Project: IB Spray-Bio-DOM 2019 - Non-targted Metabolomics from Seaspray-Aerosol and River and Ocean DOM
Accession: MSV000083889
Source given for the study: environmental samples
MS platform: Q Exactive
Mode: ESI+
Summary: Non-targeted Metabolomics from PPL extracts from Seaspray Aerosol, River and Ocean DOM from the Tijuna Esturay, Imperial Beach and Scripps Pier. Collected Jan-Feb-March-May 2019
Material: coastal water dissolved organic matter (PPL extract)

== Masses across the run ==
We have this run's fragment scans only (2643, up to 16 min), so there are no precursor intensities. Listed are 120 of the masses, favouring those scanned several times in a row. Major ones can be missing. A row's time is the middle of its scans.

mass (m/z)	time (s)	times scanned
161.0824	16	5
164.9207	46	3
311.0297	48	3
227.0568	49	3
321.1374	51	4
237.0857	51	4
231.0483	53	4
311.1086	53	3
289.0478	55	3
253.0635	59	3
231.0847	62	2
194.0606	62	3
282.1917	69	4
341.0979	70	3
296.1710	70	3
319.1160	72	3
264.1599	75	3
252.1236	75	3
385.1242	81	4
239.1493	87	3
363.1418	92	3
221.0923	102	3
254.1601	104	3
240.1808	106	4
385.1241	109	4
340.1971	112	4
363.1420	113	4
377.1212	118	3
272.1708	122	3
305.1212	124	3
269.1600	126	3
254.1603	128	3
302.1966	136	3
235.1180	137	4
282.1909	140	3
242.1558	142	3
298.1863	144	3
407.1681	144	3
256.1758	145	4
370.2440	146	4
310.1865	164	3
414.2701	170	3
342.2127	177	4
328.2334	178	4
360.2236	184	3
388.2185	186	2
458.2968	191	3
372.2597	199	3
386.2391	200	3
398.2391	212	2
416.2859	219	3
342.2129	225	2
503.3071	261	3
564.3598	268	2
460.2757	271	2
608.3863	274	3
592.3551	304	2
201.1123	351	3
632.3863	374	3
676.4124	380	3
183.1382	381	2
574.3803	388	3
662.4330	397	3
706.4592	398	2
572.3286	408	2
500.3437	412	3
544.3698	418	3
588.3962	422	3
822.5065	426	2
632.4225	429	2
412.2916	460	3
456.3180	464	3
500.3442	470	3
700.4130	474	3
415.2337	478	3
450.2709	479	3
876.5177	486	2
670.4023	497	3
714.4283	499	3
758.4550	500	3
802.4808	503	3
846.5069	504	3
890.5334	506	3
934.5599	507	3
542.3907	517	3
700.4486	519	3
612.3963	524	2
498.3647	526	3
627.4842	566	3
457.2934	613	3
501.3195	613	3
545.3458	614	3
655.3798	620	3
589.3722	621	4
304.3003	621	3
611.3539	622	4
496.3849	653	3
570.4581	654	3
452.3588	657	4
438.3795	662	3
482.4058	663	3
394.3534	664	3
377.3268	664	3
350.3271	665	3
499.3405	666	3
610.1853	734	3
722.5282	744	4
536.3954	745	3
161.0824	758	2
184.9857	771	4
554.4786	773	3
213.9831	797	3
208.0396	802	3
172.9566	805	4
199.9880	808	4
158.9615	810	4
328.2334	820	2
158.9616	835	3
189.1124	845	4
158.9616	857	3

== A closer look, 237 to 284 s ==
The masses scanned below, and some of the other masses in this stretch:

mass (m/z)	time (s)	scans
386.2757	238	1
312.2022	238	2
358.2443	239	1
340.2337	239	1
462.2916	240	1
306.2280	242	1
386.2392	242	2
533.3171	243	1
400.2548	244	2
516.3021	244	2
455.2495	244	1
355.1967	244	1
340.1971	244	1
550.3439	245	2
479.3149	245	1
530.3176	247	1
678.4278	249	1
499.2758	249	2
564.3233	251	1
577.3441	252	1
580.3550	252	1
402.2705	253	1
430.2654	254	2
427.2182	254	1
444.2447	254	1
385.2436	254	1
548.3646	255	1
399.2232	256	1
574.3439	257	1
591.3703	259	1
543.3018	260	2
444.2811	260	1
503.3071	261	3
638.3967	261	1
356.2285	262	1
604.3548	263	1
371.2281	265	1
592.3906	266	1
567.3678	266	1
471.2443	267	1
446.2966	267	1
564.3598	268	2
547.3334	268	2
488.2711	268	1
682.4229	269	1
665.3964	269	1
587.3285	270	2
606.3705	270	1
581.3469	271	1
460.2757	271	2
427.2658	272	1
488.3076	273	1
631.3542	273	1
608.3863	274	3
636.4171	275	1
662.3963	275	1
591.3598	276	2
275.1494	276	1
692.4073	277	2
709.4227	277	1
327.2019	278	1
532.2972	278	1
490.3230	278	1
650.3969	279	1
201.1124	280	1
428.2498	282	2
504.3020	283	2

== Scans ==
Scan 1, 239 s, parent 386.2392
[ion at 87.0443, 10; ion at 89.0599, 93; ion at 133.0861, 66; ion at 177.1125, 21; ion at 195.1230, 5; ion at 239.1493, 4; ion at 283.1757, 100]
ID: Ion C16H36NO9+, likely [M+NH4]+ of C16H32O9; structure open. Estimated probability 0.94.
Ranked candidates for C16H32O9 [M+NH4]+:
- COC(=O)CCOCCOCCOCCOCCOCCOCCO, p=0.13
- other, p=0.87
Annotated peaks:
- 283.1757 C12H27O7+ (loss of C4H9NO2)
- 239.1493 C10H23O6+ (loss of C6H13NO3)
- 195.1230 C8H19O5+ (loss of C8H17NO4)
- 89.0599 C4H9O2+
- 87.0443 C4H7O2+

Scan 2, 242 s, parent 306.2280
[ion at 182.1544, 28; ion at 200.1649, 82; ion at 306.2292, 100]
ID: Ion C15H32NO5+, likely [M+H]+ of C15H31NO5; structure open. Estimated probability 0.71.
Ranked candidates for C15H31NO5 [M+H]+:
- 9-hydroxy-N-[2-[2-(2-hydroxyethoxy)ethoxy]ethyl]nonanamide, O=C(CCCCCCCCO)NCCOCCOCCO, p=0.10
- other, p=0.90
Annotated peaks:
- 306.2292 C15H32NO5+ precursor
- 200.1649 C11H22NO2+ (loss of C4H10O3)

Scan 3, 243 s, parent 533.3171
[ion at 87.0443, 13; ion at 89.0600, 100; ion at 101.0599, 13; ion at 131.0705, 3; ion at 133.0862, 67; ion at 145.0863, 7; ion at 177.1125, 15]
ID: [M+H]+ of C23H48O13; a weak lead is OCCOCCOCCOCC(COCCOCCO)(COCCOCCO)COCCOCCO or something close to it. Estimated probability 0.50.
Annotated peaks:
- 145.0863 C7H13O3+
- 101.0599 C5H9O2+
- 89.0600 C4H9O2+
- 87.0443 C4H7O2+

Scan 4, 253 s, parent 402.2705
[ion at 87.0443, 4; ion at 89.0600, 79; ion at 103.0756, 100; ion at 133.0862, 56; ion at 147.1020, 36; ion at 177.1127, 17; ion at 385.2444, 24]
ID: [M+NH4]+ of C17H36O9, probably COCCOCCOCCOCCOCCOCCOCCOCCO. Estimated probability 0.77. Class: Organooxygen compounds.
Ranked candidates for C17H36O9 [M+NH4]+:
- COCCOCCOCCOCCOCCOCCOCCOCCO, p=0.77
- other, p=0.23
Annotated peaks:
- 385.2444 C17H37O9+ (loss of NH3)
- 147.1020 C7H15O3+ from *CCOCCOCCOC
- 103.0756 C5H11O2+ from *CCOCCOC
- 89.0600 C4H9O2+
- 87.0443 C4H7O2+

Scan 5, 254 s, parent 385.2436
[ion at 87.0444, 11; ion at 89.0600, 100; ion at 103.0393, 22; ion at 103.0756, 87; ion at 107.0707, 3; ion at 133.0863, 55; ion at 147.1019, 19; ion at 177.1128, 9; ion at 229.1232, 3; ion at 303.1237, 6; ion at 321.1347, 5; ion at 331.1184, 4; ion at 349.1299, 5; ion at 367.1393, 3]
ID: Appears at about the same time as scan 4, and together they fit one molecule, C17H36O9, as [M+NH4]+ there and [M+H]+ here. Tentatively COCCOCCOCCOCCOCCOCCOCCOCCO (C17H36O9, [M+H]+). Estimated probability 0.63. Class: Organooxygen compounds.
Ranked candidates for C17H36O9 [M+H]+:
- COCCOCCOCCOCCOCCOCCOCCOCCO, p=0.63
- other, p=0.37
Annotated peaks:
- 147.1019 C7H15O3+
- 103.0756 C5H11O2+
- 103.0393 C4H7O3+
- 89.0600 C4H9O2+
- 87.0444 C4H7O2+

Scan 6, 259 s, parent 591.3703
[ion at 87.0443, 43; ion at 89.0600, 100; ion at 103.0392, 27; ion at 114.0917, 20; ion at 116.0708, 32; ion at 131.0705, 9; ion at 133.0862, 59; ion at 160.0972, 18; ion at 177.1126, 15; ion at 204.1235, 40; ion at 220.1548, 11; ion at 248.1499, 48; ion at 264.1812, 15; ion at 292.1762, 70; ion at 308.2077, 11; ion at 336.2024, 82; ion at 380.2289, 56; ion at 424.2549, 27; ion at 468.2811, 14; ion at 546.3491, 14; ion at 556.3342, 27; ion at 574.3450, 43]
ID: Best ion formula, uncertain: C25H55N2O13+. Another ion of the same compound would help confirm this. Estimated probability 0.72.
Annotated peaks:
- 574.3450 C25H52NO13+ (loss of NH3)
- 556.3342 C25H50NO12+ (loss of H2O + NH3)
- 546.3491 C24H52NO12+ (loss of CH3NO)
- 308.2077 C14H30NO6+
- 292.1762 C13H26NO6+
- 264.1812 C12H26NO5+
- 248.1499 C11H22NO5+
- 220.1548 C10H22NO4+
- 204.1235 C9H18NO4+
- 160.0972 C7H14NO3+
- 131.0705 C6H11O3+
- 116.0708 C5H10NO2+
- 114.0917 C6H12NO+
- 103.0392 C4H7O3+
- 89.0600 C4H9O2+
- 87.0443 C4H7O2+

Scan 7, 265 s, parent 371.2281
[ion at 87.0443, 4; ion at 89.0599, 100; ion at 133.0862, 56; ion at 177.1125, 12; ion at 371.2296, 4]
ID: Ion formula C16H35O9+; adduct and structure open. Estimated probability 0.99. Class: Organooxygen compounds.
Annotated peaks:
- 371.2296 C16H35O9+ precursor
- 89.0599 C4H9O2+
- 87.0443 C4H7O2+

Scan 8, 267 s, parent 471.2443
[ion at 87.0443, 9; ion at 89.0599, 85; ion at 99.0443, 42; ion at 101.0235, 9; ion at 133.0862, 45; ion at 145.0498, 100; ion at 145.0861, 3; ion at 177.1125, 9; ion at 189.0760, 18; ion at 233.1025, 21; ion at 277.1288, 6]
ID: Ion C20H39O12+, likely [M+H]+ of C20H38O12; structure open. Estimated probability 1.00.
Ranked candidates for C20H38O12 [M+H]+:
- O=C(O)CCC(=O)OCCOCCOCCOCCOCCOCCOCCOCCO (in silico), p=0.09
- O=C(CCC(=O)OCCOCCOCCOCCO)OCCOCCOCCOCCO, p=0.05
- other, p=0.86
Annotated peaks:
- 277.1288 C12H21O7+ (loss of C8H18O5)
- 233.1025 C10H17O6+
- 189.0760 C8H13O5+
- 145.0498 C6H9O4+
- 101.0235 C4H5O3+
- 99.0443 C5H7O2+
- 89.0599 C4H9O2+
- 87.0443 C4H7O2+

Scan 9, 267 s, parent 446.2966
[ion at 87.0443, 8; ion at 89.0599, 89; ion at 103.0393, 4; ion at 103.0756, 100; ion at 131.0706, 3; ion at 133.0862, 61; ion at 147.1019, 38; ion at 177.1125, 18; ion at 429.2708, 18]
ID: Ion C19H44NO10+, likely [M+NH4]+ of C19H40O10; structure open. Estimated probability 0.98. Class: Organooxygen compounds.
Ranked candidates for C19H40O10 [M+NH4]+:
- nonaethylene glycol monomethyl ether, COCCOCCOCCOCCOCCOCCOCCOCCOCCO, p=0.50
- other, p=0.50
Annotated peaks:
- 429.2708 C19H41O10+ (loss of NH3)
- 147.1019 C7H15O3+
- 103.0756 C5H11O2+
- 103.0393 C4H7O3+
- 89.0599 C4H9O2+
- 87.0443 C4H7O2+

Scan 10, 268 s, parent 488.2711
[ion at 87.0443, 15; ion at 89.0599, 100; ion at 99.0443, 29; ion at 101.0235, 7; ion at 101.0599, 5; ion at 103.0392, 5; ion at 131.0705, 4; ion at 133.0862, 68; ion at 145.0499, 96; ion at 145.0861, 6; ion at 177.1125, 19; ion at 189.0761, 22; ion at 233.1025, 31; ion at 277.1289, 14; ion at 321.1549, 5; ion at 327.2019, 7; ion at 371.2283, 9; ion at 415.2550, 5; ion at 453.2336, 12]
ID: Elutes with scan 8, and the two masses fit one molecule, C20H38O12, as [M+H]+ there and [M+NH4]+ here. That would make the ion C20H42NO12+.
Ranked candidates for C20H38O12 [M+NH4]+:
- O=C(O)CCC(=O)OCCOCCOCCOCCOCCOCCOCCOCCO (in silico), p=0.19
- other, p=0.81
Annotated peaks:
- 453.2336 C20H37O11+ (loss of H2O + NH3)
- 415.2550 C18H39O10+ (loss of C2H3NO2)
- 371.2283 C16H35O9+ (loss of C4H7NO3)
- 327.2019 C14H31O8+ (loss of C6H11NO4)
- 233.1025 C10H17O6+
- 189.0761 C8H13O5+
- 145.0861 C7H13O3+
- 145.0499 C6H9O4+
- 131.0705 C6H11O3+
- 103.0392 C4H7O3+
- 101.0599 C5H9O2+
- 101.0235 C4H5O3+
- 99.0443 C5H7O2+
- 89.0599 C4H9O2+
- 87.0443 C4H7O2+

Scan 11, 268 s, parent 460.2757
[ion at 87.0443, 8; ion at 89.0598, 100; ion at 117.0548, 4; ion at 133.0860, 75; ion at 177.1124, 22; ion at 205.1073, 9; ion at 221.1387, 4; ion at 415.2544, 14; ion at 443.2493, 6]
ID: Ion C19H42NO11+, likely [M+NH4]+ of C19H38O11; structure open. Estimated probability 0.94. Class: Carboxylic acids and derivatives.
Ranked candidates for C19H38O11 [M+NH4]+:
- O=COCCOCCOCCOCCOCCOCCOCCOCCOCCO (in silico), p=0.18
- O=C(O)CCOCCOCCOCCOCCOCCOCCOCCOCCO, p=0.12
- other, p=0.70
Annotated peaks:
- 443.2493 C19H39O11+ (loss of NH3)
- 415.2544 C18H39O10+ (loss of CH3NO)
- 205.1073 C9H17O5+
- 89.0598 C4H9O2+
- 87.0443 C4H7O2+

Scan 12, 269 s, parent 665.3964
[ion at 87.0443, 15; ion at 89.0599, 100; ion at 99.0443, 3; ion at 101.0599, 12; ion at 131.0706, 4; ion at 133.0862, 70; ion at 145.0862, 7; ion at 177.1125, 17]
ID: Best ion formula, uncertain: C29H61O16+. Estimated probability 0.56.
Ranked candidates for C29H60O16 [M+H]+:
- OCCOCCOCCOCCOCCOCCOCCOCC(O)COCCOCCOCCOCCOCCOCCO (in silico), p=0.05
- OCCOCCOCCOCCOCCOCCOCCOCCOCCOCCOCCOCCOCCOCC(O)CO (in silico), p=0.03
- OCCOCCOCCOCCOCCOCCOCCOCOCCOCCOCCOCCOCCOCCOCCO (in silico), p=0.03
- other, p=0.89
Annotated peaks:
- 145.0862 C7H13O3+
- 101.0599 C5H9O2+
- 89.0599 C4H9O2+
- 87.0443 C4H7O2+

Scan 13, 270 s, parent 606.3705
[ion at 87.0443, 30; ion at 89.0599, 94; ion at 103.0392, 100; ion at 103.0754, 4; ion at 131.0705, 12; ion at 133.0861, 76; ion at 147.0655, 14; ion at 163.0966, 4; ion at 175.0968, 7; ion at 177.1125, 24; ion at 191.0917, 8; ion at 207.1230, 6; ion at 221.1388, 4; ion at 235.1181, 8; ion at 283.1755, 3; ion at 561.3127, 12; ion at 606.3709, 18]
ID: Ion C26H56NO14+, likely [M+NH4]+ of C26H52O14; structure open. Estimated probability 0.99.
Ranked candidates for C26H52O14 [M+NH4]+:
- CCOC(=O)COCCOCCOCCOCCOCCOCCOCCOCCOCCOCCOCCO (in silico), p=0.11
- COC(=O)CCOCCOCCOCCOCCOCCOCCOCCOCCOCCOCCOCCO, p=0.06
- other, p=0.83
Annotated peaks:
- 606.3709 C26H56NO14+ precursor
- 561.3127 C24H49O14+ (loss of C2H7N)
- 235.1181 C10H19O6+
- 221.1388 C10H21O5+
- 207.1230 C9H19O5+
- 191.0917 C8H15O5+
- 175.0968 C8H15O4+
- 163.0966 C7H15O4+
- 147.0655 C6H11O4+
- 131.0705 C6H11O3+
- 103.0392 C4H7O3+
- 89.0599 C4H9O2+
- 87.0443 C4H7O2+

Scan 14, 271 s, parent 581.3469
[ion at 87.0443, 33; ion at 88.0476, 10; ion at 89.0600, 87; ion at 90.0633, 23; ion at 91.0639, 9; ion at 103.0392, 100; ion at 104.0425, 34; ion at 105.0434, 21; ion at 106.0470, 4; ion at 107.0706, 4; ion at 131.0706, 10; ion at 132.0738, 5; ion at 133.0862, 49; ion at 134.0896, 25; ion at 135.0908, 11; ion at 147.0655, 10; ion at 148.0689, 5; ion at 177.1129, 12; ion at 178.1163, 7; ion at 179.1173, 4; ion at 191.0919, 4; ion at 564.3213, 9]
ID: By mass alone: 147.0655 C6H11O4+, 131.0706 C6H11O3+, 103.0392 C4H7O3+, 89.0600 C4H9O2+, 87.0443 C4H7O2+. Formula candidates: C35H49O7+ 0.20.

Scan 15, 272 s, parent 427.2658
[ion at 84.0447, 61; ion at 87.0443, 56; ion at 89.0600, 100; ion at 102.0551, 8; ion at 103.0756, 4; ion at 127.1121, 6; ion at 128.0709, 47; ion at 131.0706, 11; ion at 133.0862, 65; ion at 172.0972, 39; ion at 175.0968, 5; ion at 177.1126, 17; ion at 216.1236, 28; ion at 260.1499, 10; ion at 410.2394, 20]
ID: Best ion formula, uncertain: C18H39N2O9+. Another ion of the same compound would help confirm this. Estimated probability 0.50.
Annotated peaks:
- 410.2394 C18H36NO9+ (loss of NH3)
- 216.1236 C10H18NO4+
- 175.0968 C8H15O4+
- 172.0972 C8H14NO3+
- 131.0706 C6H11O3+
- 128.0709 C6H10NO2+
- 127.1121 C8H15O+
- 103.0756 C5H11O2+
- 102.0551 C4H8NO2+
- 89.0600 C4H9O2+
- 87.0443 C4H7O2+
- 84.0447 C4H6NO+

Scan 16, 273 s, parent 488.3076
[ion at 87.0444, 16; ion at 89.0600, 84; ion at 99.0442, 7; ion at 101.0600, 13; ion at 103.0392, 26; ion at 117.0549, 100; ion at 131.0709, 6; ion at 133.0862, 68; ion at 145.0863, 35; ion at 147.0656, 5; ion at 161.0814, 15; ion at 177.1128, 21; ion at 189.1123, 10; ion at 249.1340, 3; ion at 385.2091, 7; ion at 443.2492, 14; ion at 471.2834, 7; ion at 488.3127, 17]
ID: Ion C21H46NO11+, likely [M+NH4]+ of C21H42O11; structure open. Estimated probability 0.94. Class: Carboxylic acids and derivatives.
Ranked candidates for C21H42O11 [M+NH4]+:
- CCOCCOCCOCCOCCOCCOCCOCCOCCOCC(=O)OC, p=0.40
- CCOC(=O)CCOCCOCCOCCOCCOCCOCCOCCOCCO, p=0.25
- other, p=0.35
Annotated peaks:
- 488.3127 C21H46NO11+ precursor
- 443.2492 C19H39O11+ (loss of C2H7N)
- 189.1123 C9H17O4+
- 161.0814 C7H13O4+
- 147.0656 C6H11O4+
- 145.0863 C7H13O3+
- 131.0709 C6H11O3+
- 117.0549 C5H9O3+
- 103.0392 C4H7O3+
- 101.0600 C5H9O2+
- 99.0442 C5H7O2+
- 89.0600 C4H9O2+
- 87.0444 C4H7O2+

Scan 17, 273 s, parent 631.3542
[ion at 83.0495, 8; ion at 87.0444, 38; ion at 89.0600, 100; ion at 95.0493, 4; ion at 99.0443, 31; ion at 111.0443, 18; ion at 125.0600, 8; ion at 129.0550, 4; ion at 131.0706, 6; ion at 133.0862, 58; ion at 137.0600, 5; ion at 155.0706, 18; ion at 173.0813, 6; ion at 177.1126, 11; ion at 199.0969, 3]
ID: Ion formula C28H55O15+; adduct and structure open. Estimated probability 0.93.
Annotated peaks:
- 173.0813 C8H13O4+
- 155.0706 C8H11O3+
- 137.0600 C8H9O2+
- 131.0706 C6H11O3+
- 129.0550 C6H9O3+
- 125.0600 C7H9O2+
- 111.0443 C6H7O2+
- 99.0443 C5H7O2+
- 89.0600 C4H9O2+
- 87.0444 C4H7O2+
- 83.0495 C5H7O+

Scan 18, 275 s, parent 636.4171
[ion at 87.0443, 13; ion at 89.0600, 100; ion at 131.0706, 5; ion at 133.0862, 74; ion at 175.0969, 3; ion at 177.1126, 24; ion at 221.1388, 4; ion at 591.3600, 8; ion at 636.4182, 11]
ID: Ion C28H62NO14+, likely [M+NH4]+ of C28H58O14; structure open. Estimated probability 0.94. Class: Organooxygen compounds.
Ranked candidates for C28H58O14 [M+NH4]+:
- CCOCCOCCOCCOCCOCCOCCOCCOCCOCCOCCOCCOCCOCCO, p=0.19
- OCCOCCOCCOCCOCCOCCOCCCCOCCOCCOCCOCCOCCOCCO (in silico), p=0.13
- other, p=0.68
Annotated peaks:
- 636.4182 C28H62NO14+ precursor
- 591.3600 C26H55O14+ (loss of C2H7N)
- 131.0706 C6H11O3+
- 89.0600 C4H9O2+
- 87.0443 C4H7O2+

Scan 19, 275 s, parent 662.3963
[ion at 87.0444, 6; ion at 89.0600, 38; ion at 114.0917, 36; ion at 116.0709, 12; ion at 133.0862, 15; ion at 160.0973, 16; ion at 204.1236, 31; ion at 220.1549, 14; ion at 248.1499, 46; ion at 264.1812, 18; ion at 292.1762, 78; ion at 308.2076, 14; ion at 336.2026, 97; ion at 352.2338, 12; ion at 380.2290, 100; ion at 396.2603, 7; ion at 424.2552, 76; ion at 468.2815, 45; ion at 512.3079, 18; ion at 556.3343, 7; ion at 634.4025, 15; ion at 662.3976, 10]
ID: Precursor ion composition C29H60NO15+; no structure assigned.
Annotated peaks:
- 662.3976 C29H60NO15+ precursor
- 634.4025 C28H60NO14+ (loss of CO)
- 556.3343 C25H50NO12+ (loss of C4H10O3)
- 512.3079 C23H46NO11+ (loss of C6H14O4)
- 468.2815 C21H42NO10+ (loss of C8H18O5)
- 424.2552 C19H38NO9+
- 396.2603 C18H38NO8+
- 380.2290 C17H34NO8+
- 352.2338 C16H34NO7+
- 336.2026 C15H30NO7+
- 308.2076 C14H30NO6+
- 292.1762 C13H26NO6+
- 264.1812 C12H26NO5+
- 248.1499 C11H22NO5+
- 220.1549 C10H22NO4+
- 204.1236 C9H18NO4+
- 160.0973 C7H14NO3+
- 116.0709 C5H10NO2+
- 114.0917 C6H12NO+
- 89.0600 C4H9O2+
- 87.0444 C4H7O2+

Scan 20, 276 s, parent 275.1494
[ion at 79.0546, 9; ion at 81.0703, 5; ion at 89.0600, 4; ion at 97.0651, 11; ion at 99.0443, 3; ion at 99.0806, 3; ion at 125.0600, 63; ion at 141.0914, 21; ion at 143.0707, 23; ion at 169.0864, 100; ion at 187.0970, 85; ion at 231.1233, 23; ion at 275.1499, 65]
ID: Ion C13H23O6+, likely [M+H]+ of C13H22O6; structure open. Estimated probability 0.75.
Annotated peaks:
- 275.1499 C13H23O6+ precursor
- 231.1233 C11H19O5+ (loss of C2H4O)
- 187.0970 C9H15O4+ (loss of C4H8O2)
- 169.0864 C9H13O3+ (loss of C4H10O3)
- 143.0707 C7H11O3+ (loss of C6H12O3)
- 141.0914 C8H13O2+ (loss of C5H10O4)
- 125.0600 C7H9O2+ (loss of C6H14O4)
- 97.0651 C6H9O+ (loss of C7H14O5)
- 89.0600 C4H9O2+ (loss of C9H14O4)
- 81.0703 C6H9+ (loss of C7H14O6)
- 79.0546 C6H7+ (loss of C7H16O6)

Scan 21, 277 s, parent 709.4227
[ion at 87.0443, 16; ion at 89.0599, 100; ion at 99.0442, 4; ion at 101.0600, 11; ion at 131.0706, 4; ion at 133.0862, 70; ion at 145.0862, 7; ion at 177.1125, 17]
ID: Best ion formula, uncertain: C31H65O17+. Another ion of the same compound would help confirm this. Estimated probability 0.86.
Annotated peaks:
- 145.0862 C7H13O3+
- 131.0706 C6H11O3+
- 101.0600 C5H9O2+
- 89.0599 C4H9O2+
- 87.0443 C4H7O2+

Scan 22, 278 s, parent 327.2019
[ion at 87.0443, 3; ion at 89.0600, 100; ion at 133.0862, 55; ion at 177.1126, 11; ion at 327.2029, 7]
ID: [M+H]+ of C14H30O8; a weak lead is heptaethylene glycol, OCCOCCOCCOCCOCCOCCOCCO or something close to it. Estimated probability 0.69.
Ranked candidates for C14H30O8 [M+H]+:
- heptaethylene glycol, OCCOCCOCCOCCOCCOCCOCCO, p=0.14
- other, p=0.86
Annotated peaks:
- 327.2029 C14H31O8+ precursor
- 89.0600 C4H9O2+

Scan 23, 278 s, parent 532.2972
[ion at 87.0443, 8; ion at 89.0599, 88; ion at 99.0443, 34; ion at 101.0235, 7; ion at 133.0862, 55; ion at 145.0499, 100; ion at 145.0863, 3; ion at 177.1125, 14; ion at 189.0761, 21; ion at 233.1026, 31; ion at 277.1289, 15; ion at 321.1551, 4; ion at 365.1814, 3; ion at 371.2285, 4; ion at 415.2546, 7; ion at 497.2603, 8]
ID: Ion C22H46NO13+, likely [M+NH4]+ of C22H42O13; structure open. Estimated probability 0.99.
Ranked candidates for C22H42O13 [M+NH4]+:
- O=C(O)CCC(=O)OCCOCCOCCOCCOCCOCCOCCOCCOCCO (in silico), p=0.16
- other, p=0.84
Annotated peaks:
- 497.2603 C22H41O12+ (loss of H2O + NH3)
- 415.2546 C18H39O10+ (loss of C4H7NO3)
- 371.2285 C16H35O9+ (loss of C6H11NO4)
- 277.1289 C12H21O7+
- 233.1026 C10H17O6+
- 189.0761 C8H13O5+
- 145.0499 C6H9O4+
- 101.0235 C4H5O3+
- 99.0443 C5H7O2+
- 89.0599 C4H9O2+
- 87.0443 C4H7O2+

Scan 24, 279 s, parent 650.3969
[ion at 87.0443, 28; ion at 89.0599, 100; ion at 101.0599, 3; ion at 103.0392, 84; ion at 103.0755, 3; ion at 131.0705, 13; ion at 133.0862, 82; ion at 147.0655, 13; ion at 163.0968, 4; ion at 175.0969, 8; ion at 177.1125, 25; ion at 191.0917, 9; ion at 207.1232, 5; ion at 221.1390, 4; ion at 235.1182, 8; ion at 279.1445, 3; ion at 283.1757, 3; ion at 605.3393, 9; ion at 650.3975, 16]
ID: Ion C28H60NO15+, likely [M+NH4]+ of C28H56O15; structure open. Estimated probability 0.98. Class: Carboxylic acids and derivatives.
Ranked candidates for C28H56O15 [M+NH4]+:
- CCOC(=O)COCCOCCOCCOCCOCCOCCOCCOCCOCCOCCOCCOCCO (in silico), p=0.06
- COC(=O)CCOCCOCCOCCOCCOCCOCCOCCOCCOCCOCCOCCOCCO, p=0.04
- other, p=0.90
Annotated peaks:
- 650.3975 C28H60NO15+ precursor
- 605.3393 C26H53O15+ (loss of C2H7N)
- 235.1182 C10H19O6+
- 221.1390 C10H21O5+
- 207.1232 C9H19O5+
- 191.0917 C8H15O5+
- 175.0969 C8H15O4+
- 163.0968 C7H15O4+
- 147.0655 C6H11O4+
- 131.0705 C6H11O3+
- 103.0392 C4H7O3+
- 89.0599 C4H9O2+
- 87.0443 C4H7O2+

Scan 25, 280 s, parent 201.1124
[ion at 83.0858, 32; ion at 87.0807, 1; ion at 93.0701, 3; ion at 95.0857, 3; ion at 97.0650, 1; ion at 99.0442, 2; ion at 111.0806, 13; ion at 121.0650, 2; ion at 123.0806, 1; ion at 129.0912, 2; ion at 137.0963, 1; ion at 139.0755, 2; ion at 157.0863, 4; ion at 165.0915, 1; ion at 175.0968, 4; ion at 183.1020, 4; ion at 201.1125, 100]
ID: Ion C10H17O4+, likely [M+H]+ of C10H16O4; structure open. Estimated probability 0.74.
Ranked candidates:
- 1,4-dioxacyclododecane-5,12-dione, O=C1CCCCCCC(=O)OCCO1 as [M+H]+, p=0.14
- 8-(2-hydroxyethoxy)-8-oxooctanoic acid, O=C(O)CCCCCCC(=O)OCCO as [M+H-H2O]+, p=0.09
- other, p=0.77
Annotated peaks:
- 201.1125 C10H17O4+ precursor
- 183.1020 C10H15O3+ (loss of H2O)
- 175.0968 C8H15O4+ (loss of C2H2)
- 157.0863 C8H13O3+ (loss of C2H4O)
- 139.0755 C8H11O2+ (loss of C2H6O2)
- 129.0912 C7H13O2+ (loss of C3H4O2)
- 121.0650 C8H9O+
- 111.0806 C7H11O+ (loss of C3H6O3)
- 99.0442 C5H7O2+ (loss of C5H10O2)
- 95.0857 C7H11+ (loss of C3H6O4)
- 93.0701 C7H9+ (loss of C3H8O4)
- 83.0858 C6H11+ (loss of C4H6O4)

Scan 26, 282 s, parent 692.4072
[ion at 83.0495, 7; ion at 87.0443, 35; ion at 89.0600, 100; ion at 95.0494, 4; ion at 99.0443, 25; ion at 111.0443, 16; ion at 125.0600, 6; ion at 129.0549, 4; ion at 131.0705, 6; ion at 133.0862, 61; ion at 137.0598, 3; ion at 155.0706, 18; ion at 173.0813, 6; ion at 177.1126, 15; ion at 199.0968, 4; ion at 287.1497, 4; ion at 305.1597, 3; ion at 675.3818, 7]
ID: Ion C30H62NO16+, likely [M+NH4]+ of C30H58O16; structure open. Estimated probability 0.98.
Annotated peaks:
- 675.3818 C30H59O16+ (loss of NH3)
- 173.0813 C8H13O4+
- 155.0706 C8H11O3+
- 131.0705 C6H11O3+
- 129.0549 C6H9O3+
- 125.0600 C7H9O2+
- 111.0443 C6H7O2+
- 99.0443 C5H7O2+
- 89.0600 C4H9O2+
- 87.0443 C4H7O2+
- 83.0495 C5H7O+

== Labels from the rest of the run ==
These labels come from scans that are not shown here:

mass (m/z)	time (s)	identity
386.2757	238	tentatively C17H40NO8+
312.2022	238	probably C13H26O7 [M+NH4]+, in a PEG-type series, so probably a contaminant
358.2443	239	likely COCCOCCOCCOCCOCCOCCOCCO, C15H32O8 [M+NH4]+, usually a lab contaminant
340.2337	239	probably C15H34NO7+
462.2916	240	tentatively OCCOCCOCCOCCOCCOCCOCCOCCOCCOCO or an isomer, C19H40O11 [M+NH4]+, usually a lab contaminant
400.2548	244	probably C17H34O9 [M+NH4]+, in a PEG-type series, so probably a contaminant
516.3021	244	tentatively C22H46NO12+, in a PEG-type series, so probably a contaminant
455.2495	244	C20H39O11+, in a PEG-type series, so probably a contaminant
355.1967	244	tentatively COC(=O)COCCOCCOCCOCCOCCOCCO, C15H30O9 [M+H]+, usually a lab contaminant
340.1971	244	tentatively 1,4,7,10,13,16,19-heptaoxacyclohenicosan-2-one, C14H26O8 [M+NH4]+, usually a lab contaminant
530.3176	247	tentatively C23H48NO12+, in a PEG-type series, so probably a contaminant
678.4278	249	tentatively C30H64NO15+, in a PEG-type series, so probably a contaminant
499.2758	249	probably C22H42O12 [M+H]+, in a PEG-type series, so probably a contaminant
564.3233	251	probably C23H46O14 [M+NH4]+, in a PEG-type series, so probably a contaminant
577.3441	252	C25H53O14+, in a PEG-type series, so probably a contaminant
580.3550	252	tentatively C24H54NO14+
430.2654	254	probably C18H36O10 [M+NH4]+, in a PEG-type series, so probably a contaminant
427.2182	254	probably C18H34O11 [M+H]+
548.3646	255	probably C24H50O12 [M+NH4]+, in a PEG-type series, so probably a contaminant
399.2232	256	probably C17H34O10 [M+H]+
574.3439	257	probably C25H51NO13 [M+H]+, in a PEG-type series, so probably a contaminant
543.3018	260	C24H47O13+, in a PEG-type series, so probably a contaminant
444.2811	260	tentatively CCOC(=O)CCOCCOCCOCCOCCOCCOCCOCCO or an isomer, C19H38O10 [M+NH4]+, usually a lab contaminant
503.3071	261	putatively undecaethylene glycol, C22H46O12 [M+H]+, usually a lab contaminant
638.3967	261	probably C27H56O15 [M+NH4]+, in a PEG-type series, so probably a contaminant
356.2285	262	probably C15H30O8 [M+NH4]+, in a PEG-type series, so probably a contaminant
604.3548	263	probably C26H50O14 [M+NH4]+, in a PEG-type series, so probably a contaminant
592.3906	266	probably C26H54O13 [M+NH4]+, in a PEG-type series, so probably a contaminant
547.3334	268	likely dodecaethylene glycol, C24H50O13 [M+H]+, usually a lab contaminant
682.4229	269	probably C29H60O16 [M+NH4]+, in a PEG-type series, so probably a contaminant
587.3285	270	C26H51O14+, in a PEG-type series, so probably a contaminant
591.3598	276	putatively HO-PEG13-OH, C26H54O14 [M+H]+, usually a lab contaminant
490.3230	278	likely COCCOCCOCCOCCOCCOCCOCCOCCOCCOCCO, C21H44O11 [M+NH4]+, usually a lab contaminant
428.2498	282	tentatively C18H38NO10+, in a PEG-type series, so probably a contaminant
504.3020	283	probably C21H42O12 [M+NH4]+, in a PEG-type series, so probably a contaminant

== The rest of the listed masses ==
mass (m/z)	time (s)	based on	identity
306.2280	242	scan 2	probably C15H31NO5 [M+H]+, in a PEG-type series, so probably a contaminant
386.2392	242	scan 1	probably C16H32O9 [M+NH4]+, in a PEG-type series, so probably a contaminant
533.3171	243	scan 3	tentatively OCCOCCOCCOCC(COCCOCCO)(COCCOCCO)COCCOCCO or an isomer, C23H48O13 [M+H]+, usually a lab contaminant
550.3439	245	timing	probably [M+NH4]+ of the molecule that gives 533.3171 (tentatively OCCOCCOCCOCC(COCCOCCO)(COCCOCCO)COCCOCCO or an isomer), usually a lab contaminant
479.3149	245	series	probably an ethoxylated polymer, one of a series 44.026 Da apart in neutral mass
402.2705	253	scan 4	likely COCCOCCOCCOCCOCCOCCOCCOCCO, C17H36O9 [M+NH4]+, usually a lab contaminant
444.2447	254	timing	probably [M+NH4]+ of the molecule that gives 427.2182 (C18H34O11)
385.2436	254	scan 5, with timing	probably [M+H]+ of the molecule that gives 402.2705 (likely COCCOCCOCCOCCOCCOCCOCCOCCO), usually a lab contaminant
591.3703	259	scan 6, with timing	probably [M+NH4]+ of the molecule that gives 574.3439 (C25H51NO13), in a PEG-type series, so probably a contaminant
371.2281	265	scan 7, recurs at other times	C16H35O9+ (perhaps background, or a peak's tail)
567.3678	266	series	probably an ethoxylated polymer, one of a series 44.026 Da apart in neutral mass
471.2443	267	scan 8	probably C20H38O12 [M+H]+
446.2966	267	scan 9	probably C19H40O10 [M+NH4]+, in a PEG-type series, so probably a contaminant
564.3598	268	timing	probably [M+NH4]+ of the molecule that gives 547.3334 (likely dodecaethylene glycol), usually a lab contaminant
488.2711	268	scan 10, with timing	probably [M+NH4]+ of the molecule that gives 471.2443 (C20H38O12)
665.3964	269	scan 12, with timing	probably [M+H]+ of the molecule that gives 682.4229 (C29H60O16), in a PEG-type series, so probably a contaminant
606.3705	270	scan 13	probably C26H52O14 [M+NH4]+, in a PEG-type series, so probably a contaminant
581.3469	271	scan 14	unlabelled
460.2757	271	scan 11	probably C19H38O11 [M+NH4]+, in a PEG-type series, so probably a contaminant
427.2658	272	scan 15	tentatively C18H39N2O9+
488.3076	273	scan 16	probably C21H42O11 [M+NH4]+, in a PEG-type series, so probably a contaminant
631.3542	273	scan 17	C28H55O15+, in a PEG-type series, so probably a contaminant
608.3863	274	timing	probably [M+NH4]+ of the molecule that gives 591.3598 (putatively HO-PEG13-OH), usually a lab contaminant
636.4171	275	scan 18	probably C28H58O14 [M+NH4]+, in a PEG-type series, so probably a contaminant
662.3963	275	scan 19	C29H60NO15+, in a PEG-type series, so probably a contaminant
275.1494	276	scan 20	probably C13H22O6 [M+H]+
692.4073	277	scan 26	probably C30H58O16 [M+NH4]+, in a PEG-type series, so probably a contaminant
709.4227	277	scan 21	tentatively C31H65O17+, in a PEG-type series, so probably a contaminant
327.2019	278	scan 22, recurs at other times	tentatively heptaethylene glycol or an isomer, C14H30O8 [M+H]+, usually a lab contaminant (perhaps background, or a peak's tail)
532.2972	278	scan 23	probably C22H42O13 [M+NH4]+, in a PEG-type series, so probably a contaminant
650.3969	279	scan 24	probably C28H56O15 [M+NH4]+, in a PEG-type series, so probably a contaminant
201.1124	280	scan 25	probably C10H16O4 [M+H]+, in a PEG-type series, so probably a contaminant

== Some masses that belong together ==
- At 243 s, 2 masses probably come from one molecule, tentatively OCCOCCOCCOCC(COCCOCCO)(COCCOCCO)COCCOCCO or an isomer (C23H48O13), usually a lab contaminant: 533.3171 [M+H]+ and 550.3439 [M+NH4]+.
- At 253 s, 2 masses probably come from one molecule, likely COCCOCCOCCOCCOCCOCCOCCOCCO (C17H36O9), usually a lab contaminant: 402.2705 [M+NH4]+ and 385.2436 [M+H]+.
- At 254 s, 2 masses probably come from one molecule, C18H34O11: 427.2182 [M+H]+ and 444.2447 [M+NH4]+.
- At 257 s, 2 masses probably come from one molecule, C25H51NO13, in a PEG-type series, so probably a contaminant: 574.3439 [M+H]+ and 591.3703 [M+NH4]+.
- At 267 s, 2 masses probably come from one molecule, C20H38O12: 471.2443 [M+H]+ and 488.2711 [M+NH4]+.
- At 268 s, 2 masses probably come from one molecule, likely dodecaethylene glycol (C24H50O13), usually a lab contaminant: 547.3334 [M+H]+ and 564.3598 [M+NH4]+.
- At 269 s, 2 masses probably come from one molecule, C29H60O16, in a PEG-type series, so probably a contaminant: 682.4229 [M+NH4]+ and 665.3964 [M+H]+.
- At 276 s, 2 masses probably come from one molecule, putatively HO-PEG13-OH (C26H54O14), usually a lab contaminant: 591.3598 [M+H]+ and 608.3863 [M+NH4]+.